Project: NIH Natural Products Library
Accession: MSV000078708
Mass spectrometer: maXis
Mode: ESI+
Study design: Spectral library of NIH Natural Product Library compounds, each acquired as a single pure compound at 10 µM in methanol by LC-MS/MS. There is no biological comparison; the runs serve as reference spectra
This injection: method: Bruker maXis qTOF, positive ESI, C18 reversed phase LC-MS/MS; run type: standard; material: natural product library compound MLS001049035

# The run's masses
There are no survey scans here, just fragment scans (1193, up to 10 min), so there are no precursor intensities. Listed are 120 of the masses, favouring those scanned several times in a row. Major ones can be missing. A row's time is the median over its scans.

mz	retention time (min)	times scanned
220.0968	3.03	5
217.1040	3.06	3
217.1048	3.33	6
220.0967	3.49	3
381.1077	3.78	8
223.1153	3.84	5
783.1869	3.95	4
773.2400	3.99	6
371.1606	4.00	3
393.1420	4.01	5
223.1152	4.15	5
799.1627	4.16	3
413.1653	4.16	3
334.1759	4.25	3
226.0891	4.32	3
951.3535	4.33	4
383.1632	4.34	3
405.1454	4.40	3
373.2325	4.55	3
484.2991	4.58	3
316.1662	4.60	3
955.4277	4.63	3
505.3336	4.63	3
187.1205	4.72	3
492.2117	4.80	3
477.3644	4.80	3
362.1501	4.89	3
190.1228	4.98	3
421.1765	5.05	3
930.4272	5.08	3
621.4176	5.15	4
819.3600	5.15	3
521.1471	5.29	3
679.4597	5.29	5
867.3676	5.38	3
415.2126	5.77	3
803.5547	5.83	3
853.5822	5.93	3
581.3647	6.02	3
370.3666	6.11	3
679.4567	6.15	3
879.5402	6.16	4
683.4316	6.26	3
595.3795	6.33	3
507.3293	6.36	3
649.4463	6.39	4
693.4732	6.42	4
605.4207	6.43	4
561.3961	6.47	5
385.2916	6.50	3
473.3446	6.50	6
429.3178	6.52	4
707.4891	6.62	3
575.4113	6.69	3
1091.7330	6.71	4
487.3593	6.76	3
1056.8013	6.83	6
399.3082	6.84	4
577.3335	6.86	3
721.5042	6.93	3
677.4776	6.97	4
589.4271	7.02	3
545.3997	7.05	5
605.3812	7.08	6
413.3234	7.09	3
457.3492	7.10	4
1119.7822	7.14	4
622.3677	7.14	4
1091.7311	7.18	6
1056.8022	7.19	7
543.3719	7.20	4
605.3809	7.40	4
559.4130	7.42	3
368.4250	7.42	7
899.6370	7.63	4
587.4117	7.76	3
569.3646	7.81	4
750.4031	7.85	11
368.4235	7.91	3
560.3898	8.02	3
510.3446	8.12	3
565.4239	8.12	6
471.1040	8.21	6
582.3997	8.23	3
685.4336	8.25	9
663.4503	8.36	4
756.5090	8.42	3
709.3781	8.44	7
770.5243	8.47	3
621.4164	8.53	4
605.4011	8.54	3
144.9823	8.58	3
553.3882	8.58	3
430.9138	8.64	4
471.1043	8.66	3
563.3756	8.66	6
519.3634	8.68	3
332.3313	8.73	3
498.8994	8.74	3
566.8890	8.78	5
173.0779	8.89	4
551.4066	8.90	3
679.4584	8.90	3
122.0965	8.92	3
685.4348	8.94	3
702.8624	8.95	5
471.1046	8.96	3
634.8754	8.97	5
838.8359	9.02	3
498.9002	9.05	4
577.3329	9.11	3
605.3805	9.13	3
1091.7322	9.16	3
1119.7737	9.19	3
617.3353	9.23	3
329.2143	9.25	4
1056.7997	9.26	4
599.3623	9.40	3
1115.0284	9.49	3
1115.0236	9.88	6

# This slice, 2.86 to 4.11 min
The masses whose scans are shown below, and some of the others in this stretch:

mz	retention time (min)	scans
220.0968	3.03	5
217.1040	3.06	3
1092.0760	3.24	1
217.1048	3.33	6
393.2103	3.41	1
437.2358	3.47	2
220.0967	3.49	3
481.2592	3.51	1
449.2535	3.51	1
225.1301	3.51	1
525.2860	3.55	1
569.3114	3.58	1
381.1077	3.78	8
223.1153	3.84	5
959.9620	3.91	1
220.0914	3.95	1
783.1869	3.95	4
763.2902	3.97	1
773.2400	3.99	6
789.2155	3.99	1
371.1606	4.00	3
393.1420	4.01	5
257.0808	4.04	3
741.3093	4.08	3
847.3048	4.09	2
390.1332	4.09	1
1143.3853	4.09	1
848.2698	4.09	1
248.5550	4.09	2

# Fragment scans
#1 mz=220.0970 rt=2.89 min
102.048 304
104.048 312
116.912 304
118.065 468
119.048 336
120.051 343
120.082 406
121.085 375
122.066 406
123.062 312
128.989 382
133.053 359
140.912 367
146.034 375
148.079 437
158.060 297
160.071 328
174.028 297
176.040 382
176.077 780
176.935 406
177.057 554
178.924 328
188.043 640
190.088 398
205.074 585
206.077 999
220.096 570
Best ion formula, uncertain: C12H14NO3+. Some main peaks are unassigned, so the spectrum may be mixed.

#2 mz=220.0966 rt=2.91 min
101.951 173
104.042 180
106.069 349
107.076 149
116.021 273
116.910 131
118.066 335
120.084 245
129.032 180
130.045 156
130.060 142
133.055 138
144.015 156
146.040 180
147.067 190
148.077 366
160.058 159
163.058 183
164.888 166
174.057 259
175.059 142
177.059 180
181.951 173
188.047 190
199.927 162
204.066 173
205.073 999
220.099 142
The ion is C12H14NO3+. Some main peaks are unassigned, so the spectrum may be mixed.

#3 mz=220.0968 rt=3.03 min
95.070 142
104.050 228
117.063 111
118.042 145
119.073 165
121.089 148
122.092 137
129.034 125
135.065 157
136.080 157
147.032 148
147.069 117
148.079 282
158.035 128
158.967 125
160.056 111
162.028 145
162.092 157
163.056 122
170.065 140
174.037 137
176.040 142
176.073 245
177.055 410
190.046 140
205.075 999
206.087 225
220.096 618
The ion is C12H14NO3+. Confidence 0.97.
Assigned peaks:
- 104.050 C7H6N+
- 129.034 C9H5O+ (loss of C3H9NO2)
- 162.092 C10H12NO+ (loss of C2H2O2)
- 177.055 C10H9O3+ (loss of C2H5N)
- 220.096 C12H14NO3+ (precursor)

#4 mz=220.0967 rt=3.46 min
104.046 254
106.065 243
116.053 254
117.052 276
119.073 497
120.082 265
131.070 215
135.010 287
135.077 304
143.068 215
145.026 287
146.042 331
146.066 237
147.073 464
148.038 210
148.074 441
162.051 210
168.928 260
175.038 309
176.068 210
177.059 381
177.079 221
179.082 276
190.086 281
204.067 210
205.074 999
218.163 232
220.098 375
The ion is C12H14NO3+. Some main peaks are unassigned, so the spectrum may be mixed.

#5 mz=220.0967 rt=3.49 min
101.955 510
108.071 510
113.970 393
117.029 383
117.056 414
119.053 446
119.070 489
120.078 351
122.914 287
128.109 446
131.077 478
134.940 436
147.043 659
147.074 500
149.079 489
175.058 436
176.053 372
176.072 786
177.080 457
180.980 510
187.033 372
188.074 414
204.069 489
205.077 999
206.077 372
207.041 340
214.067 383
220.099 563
Best ion formula, uncertain: C12H14NO3+. Some main peaks are unassigned, so the spectrum may be mixed.

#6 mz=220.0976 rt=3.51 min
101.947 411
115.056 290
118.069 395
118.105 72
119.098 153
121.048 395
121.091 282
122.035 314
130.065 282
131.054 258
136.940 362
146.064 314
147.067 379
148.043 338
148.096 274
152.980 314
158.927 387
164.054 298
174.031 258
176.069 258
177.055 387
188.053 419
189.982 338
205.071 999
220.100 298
The ion is C12H14NO3+. A better scan would help confirm this. Some main peaks are unassigned, so the spectrum may be mixed.

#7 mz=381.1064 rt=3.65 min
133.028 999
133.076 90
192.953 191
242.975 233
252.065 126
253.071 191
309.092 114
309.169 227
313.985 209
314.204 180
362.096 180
[M+H]+ of C20H16N2O6, probably O=C1OC(N2C(=O)CCC2C(=O)Nc2ccc3c(c2)OCO3)c2ccccc21. Some main peaks are unassigned, so the spectrum may be mixed.

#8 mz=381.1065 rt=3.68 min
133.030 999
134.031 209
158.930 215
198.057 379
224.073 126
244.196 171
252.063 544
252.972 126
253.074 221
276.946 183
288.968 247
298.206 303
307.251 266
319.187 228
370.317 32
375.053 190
[M+H]+ of C20H16N2O6, probably O=C1OC(N2C(=O)CCC2C(=O)Nc2ccc3c(c2)OCO3)c2ccccc21. Confidence 0.83.
Possible structures for C20H16N2O6 [M+H]+ (probability):
- O=C1OC(N2C(=O)CCC2C(=O)Nc2ccc3c(c2)OCO3)c2ccccc21, p=0.83
- other, p=0.17
Assigned peaks:
- 133.030 C8H5O2+ (*C1OC(=O)c2ccccc21)
- 198.057 C12H8NO2+
- 224.073 C14H10NO2+

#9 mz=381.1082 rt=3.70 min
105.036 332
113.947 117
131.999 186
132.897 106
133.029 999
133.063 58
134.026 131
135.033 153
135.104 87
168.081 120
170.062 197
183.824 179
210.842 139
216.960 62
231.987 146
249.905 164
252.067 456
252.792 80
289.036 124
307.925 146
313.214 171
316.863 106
[M+H]+ of C20H16N2O6, probably O=C1OC(N2C(=O)CCC2C(=O)Nc2ccc3c(c2)OCO3)c2ccccc21. Confidence 0.87.
Possible structures for C20H16N2O6 [M+H]+ (probability):
- O=C1OC(N2C(=O)CCC2C(=O)Nc2ccc3c(c2)OCO3)c2ccccc21, p=0.87
- other, p=0.13
Assigned peaks:
- 133.029 C8H5O2+ (*C1OC(=O)c2ccccc21)
- 133.063 C4H9N2O3+
- 168.081 C12H10N+
- 170.062 C11H8NO+
- 252.067 C15H10NO3+

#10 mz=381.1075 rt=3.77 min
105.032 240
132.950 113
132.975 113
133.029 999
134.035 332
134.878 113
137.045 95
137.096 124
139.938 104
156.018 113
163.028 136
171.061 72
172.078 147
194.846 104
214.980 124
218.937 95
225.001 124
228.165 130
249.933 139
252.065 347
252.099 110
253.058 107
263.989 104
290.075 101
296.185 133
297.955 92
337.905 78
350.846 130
[M+H]+ of C20H16N2O6, probably O=C1OC(N2C(=O)CCC2C(=O)Nc2ccc3c(c2)OCO3)c2ccccc21.

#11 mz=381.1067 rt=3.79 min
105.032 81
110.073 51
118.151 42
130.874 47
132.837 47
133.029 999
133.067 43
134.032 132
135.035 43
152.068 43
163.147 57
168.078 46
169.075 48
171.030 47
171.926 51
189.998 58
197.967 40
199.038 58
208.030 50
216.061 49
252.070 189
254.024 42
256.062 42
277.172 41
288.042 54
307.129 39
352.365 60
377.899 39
[M+H]+ of C20H16N2O6, probably O=C1OC(N2C(=O)CCC2C(=O)Nc2ccc3c(c2)OCO3)c2ccccc21. Confidence 0.85. Likely class: Carboxylic acids and derivatives.
Possible structures for C20H16N2O6 [M+H]+ (probability):
- O=C1OC(N2C(=O)CCC2C(=O)Nc2ccc3c(c2)OCO3)c2ccccc21, p=0.85
- other, p=0.15
Assigned peaks:
- 105.032 C2H5N2O3+
- 133.029 C8H5O2+ (*C1OC(=O)c2ccccc21)
- 133.067 C9H9O+
- 169.075 C11H9N2+
- 171.030 C7H7O5+
- 199.038 C12H7O3+
- 256.062 C14H10NO4+

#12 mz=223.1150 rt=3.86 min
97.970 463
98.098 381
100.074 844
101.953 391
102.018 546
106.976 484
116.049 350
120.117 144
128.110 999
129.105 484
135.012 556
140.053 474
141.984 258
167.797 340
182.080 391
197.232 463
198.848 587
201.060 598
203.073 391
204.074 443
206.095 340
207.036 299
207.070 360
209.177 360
Low-mass fragments fit 98.098 C6H12N+.

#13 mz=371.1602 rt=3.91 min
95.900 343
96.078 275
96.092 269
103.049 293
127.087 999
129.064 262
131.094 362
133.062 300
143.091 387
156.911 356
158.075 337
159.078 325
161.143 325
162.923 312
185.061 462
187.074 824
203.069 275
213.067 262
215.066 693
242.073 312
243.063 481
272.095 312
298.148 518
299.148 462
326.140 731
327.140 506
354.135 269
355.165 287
The ion is C20H23N2O5+. Confidence 0.98.
Assigned peaks:
- 103.049 C3H7N2O2+
- 127.087 C6H11N2O+
- 133.062 C4H9N2O3+
- 159.078 C6H11N2O3+
- 185.061 C12H9O2+
- 203.069 C12H11O3+
- 213.067 C12H9N2O2+
- 215.066 C8H11N2O5+
- 298.148 C18H20NO3+ (loss of C2H3NO2)
- 326.140 C19H20NO4+ (loss of CH3NO)
- 354.135 C20H20NO5+ (loss of NH3)

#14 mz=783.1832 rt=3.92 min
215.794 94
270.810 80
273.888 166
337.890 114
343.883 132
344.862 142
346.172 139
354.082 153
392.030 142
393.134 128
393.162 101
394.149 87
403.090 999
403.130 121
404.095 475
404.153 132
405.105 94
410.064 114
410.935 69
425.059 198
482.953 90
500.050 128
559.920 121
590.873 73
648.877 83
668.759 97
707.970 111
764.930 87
[2M+Na]+ of C20H16N2O6; best candidate, uncertain: O=C1OC(N2C(=O)CCC2C(=O)Nc2ccc3c(c2)OCO3)c2ccccc21. This ion alone may not settle the call. Confidence 0.56.

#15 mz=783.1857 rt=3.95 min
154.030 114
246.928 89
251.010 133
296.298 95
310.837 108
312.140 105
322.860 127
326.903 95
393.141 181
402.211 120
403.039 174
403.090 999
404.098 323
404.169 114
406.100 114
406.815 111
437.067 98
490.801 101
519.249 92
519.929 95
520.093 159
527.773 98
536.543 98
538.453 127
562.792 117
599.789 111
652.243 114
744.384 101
[2M+Na]+ of C20H16N2O6; best candidate, uncertain: O=C1OC(N2C(=O)CCC2C(=O)Nc2ccc3c(c2)OCO3)c2ccccc21. This ion alone may not settle the call. Confidence 0.61.

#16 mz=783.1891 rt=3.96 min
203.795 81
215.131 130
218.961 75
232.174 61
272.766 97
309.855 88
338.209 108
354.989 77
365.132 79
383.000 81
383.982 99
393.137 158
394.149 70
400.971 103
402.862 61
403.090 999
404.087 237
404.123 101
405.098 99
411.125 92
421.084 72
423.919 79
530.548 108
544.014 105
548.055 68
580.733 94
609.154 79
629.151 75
[2M+Na]+ of C20H16N2O6; best candidate, uncertain: O=C1OC(N2C(=O)CCC2C(=O)Nc2ccc3c(c2)OCO3)c2ccccc21. This ion alone may not settle the call. Confidence 0.62.

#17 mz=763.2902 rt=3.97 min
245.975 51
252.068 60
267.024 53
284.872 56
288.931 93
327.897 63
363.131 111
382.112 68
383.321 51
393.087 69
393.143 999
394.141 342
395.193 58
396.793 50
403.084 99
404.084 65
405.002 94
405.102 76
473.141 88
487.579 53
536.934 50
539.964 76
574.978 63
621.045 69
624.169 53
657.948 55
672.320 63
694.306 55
[2M+Na]+ of C20H22N2O5; best candidate, uncertain: NC(=O)C1CCN(C(=O)COc2ccc3c4c(c(=O)oc3c2)CCC4)CC1. Confidence 0.62. Likely class: Coumarins and derivatives. This ion alone may not settle the call.
Assigned peaks:
- 624.169 C33H26N3O10+

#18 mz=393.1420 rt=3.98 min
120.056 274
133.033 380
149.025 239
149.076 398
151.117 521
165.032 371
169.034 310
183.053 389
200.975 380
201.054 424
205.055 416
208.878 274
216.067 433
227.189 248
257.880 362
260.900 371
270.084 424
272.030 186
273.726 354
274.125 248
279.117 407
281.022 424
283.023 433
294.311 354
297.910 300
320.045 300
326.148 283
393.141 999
Comes out with scan 17, and the two masses fit one molecule, C20H22N2O5, as [2M+Na]+ there and [M+Na]+ here. So this ion is probably C20H22N2NaO5+.

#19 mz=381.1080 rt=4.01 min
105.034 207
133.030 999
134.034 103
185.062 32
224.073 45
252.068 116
[M+H]+ of C20H16N2O6; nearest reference C1Oc2ccc(NC(=O)C3CCC(=O)N3C3OC(=O)c4ccccc43)cc2O1, or a close isomer. (Organic acids and derivatives / Carboxylic acids and derivatives).
Assigned peaks:
- 105.034 C7H5O+
- 133.030 C8H5O2+
- 224.073 C14H10NO2+
- 252.068 C15H10NO3+

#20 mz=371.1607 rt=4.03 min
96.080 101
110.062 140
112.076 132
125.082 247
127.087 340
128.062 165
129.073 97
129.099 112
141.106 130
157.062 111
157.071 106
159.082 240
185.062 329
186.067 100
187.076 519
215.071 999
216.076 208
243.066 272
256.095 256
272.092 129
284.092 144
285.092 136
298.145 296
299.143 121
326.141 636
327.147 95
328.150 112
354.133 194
Appears at about the same time as scan 17, and the two masses fit one molecule, C20H22N2O5, as [2M+Na]+ there and [M+H]+ here. Level 3: C20H22N2O5 | [M+H]+ | NC(=O)C1CCN(C(=O)COc2ccc3c4c(c(=O)oc3c2)CCC4)CC1 or isomer. Class: Phenylpropanoids and polyketides > Coumarins and derivatives.
Assigned peaks:
- 96.080 C6H10N+
- 110.062 C6H8NO+
- 112.076 C6H10NO+
- 127.087 C6H11N2O+
- 157.062 C6H9N2O3+
- 159.082 C11H11O+
- 185.062 C12H9O2+
- 187.076 C12H11O2+
- 215.071 C13H11O3+
- 243.066 C14H11O4+
- 256.095 C15H14NO3+
- 272.092 C15H14NO4+ (loss of C5H9NO)
- 284.092 C16H14NO4+ (loss of C4H9NO)
- 298.145 C18H20NO3+ (loss of C2H3NO2)
- 299.143 C17H19N2O3+ (loss of C3H4O2)
- 326.141 C19H20NO4+ (loss of CH3NO)
- 354.133 C20H20NO5+ (loss of NH3)

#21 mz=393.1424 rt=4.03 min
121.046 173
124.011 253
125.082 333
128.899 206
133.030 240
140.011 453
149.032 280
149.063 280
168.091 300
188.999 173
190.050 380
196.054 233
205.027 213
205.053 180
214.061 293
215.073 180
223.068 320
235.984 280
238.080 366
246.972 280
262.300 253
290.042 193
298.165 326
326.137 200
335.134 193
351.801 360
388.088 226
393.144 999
Comes out with scan 17, and together they fit one molecule, C20H22N2O5, as [2M+Na]+ there and [M+Na]+ here. [M+Na]+ of C20H22N2O5; best candidate, uncertain: NC(=O)C1CCN(C(=O)COc2ccc3c4c(c(=O)oc3c2)CCC4)CC1. Confidence 0.64. Likely class: Coumarins and derivatives. This ion alone may not settle the call.
Assigned peaks:
- 133.030 C8H5O2+
- 149.032 C5H6N2NaO2+
- 214.061 C14H9NNa+
- 223.068 C8H12N2NaO4+
- 290.042 C15H9NNaO4+
- 335.134 C18H20N2NaO3+ (loss of C2H2O2)
- 393.144 C20H22N2NaO5+ (precursor)

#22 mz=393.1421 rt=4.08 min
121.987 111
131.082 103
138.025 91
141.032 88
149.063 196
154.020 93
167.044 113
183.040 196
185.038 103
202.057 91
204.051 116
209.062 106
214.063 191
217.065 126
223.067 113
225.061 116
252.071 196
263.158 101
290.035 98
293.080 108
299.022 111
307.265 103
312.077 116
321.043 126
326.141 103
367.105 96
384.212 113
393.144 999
Appears at about the same time as scan 17, and together they fit one molecule, C20H22N2O5, as [2M+Na]+ there and [M+Na]+ here. That would make the ion C20H22N2NaO5+.
Assigned peaks:
- 209.062 C14H9O2+
- 326.141 C19H20NO4+ (loss of CH2NNaO)
- 393.144 C20H22N2NaO5+ (precursor)

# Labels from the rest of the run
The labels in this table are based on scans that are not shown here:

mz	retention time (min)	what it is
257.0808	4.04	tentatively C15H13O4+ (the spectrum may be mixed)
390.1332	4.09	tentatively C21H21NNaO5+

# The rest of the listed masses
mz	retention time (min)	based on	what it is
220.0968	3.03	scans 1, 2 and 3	tentatively C12H14NO3+ (the spectrum may be mixed)
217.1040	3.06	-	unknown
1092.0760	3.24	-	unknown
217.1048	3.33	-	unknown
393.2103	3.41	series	probably a PEG-type polymer or detergent, one of a series with steps of C2H4O
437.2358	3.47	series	probably a PEG-type polymer or detergent, one of a series with steps of C2H4O
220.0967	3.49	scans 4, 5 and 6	probably C12H14NO3+ (the spectrum may be mixed)
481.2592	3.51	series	probably a PEG-type polymer or detergent, one of a series with steps of C2H4O
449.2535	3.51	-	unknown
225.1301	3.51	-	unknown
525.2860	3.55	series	probably a PEG-type polymer or detergent, one of a series with steps of C2H4O
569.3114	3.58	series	probably a PEG-type polymer or detergent, one of a series with steps of C2H4O
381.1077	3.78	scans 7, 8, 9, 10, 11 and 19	likely O=C1OC(N2C(=O)CCC2C(=O)Nc2ccc3c(c2)OCO3)c2ccccc21, C20H16N2O6 [M+H]+ (the spectrum may be mixed)
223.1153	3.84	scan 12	unknown
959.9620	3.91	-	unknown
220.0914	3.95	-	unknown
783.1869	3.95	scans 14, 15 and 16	tentatively O=C1OC(N2C(=O)CCC2C(=O)Nc2ccc3c(c2)OCO3)c2ccccc21, C20H16N2O6 [2M+Na]+
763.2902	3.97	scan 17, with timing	probably [2M+Na]+ of the molecule that gives 371.1606 (C20H22N2O5)
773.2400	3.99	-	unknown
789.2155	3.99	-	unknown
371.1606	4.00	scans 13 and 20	tentatively NC(=O)C1CCN(C(=O)COc2ccc3c4c(c(=O)oc3c2)CCC4)CC1 or an isomer, C20H22N2O5 [M+H]+
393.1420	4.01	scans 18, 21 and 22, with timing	probably [M+Na]+ of the molecule that gives 371.1606 (C20H22N2O5)
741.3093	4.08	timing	probably [2M+H]+ of the molecule that gives 371.1606 (C20H22N2O5)
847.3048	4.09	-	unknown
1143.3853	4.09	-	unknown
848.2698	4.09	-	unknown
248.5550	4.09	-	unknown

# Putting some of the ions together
- At 4.00 min, 4 masses probably come from one molecule, tentatively NC(=O)C1CCN(C(=O)COc2ccc3c4c(c(=O)oc3c2)CCC4)CC1 or an isomer (C20H22N2O5): 371.1606 [M+H]+, 393.1420 [M+Na]+, 741.3093 [2M+H]+ and 763.2902 [2M+Na]+.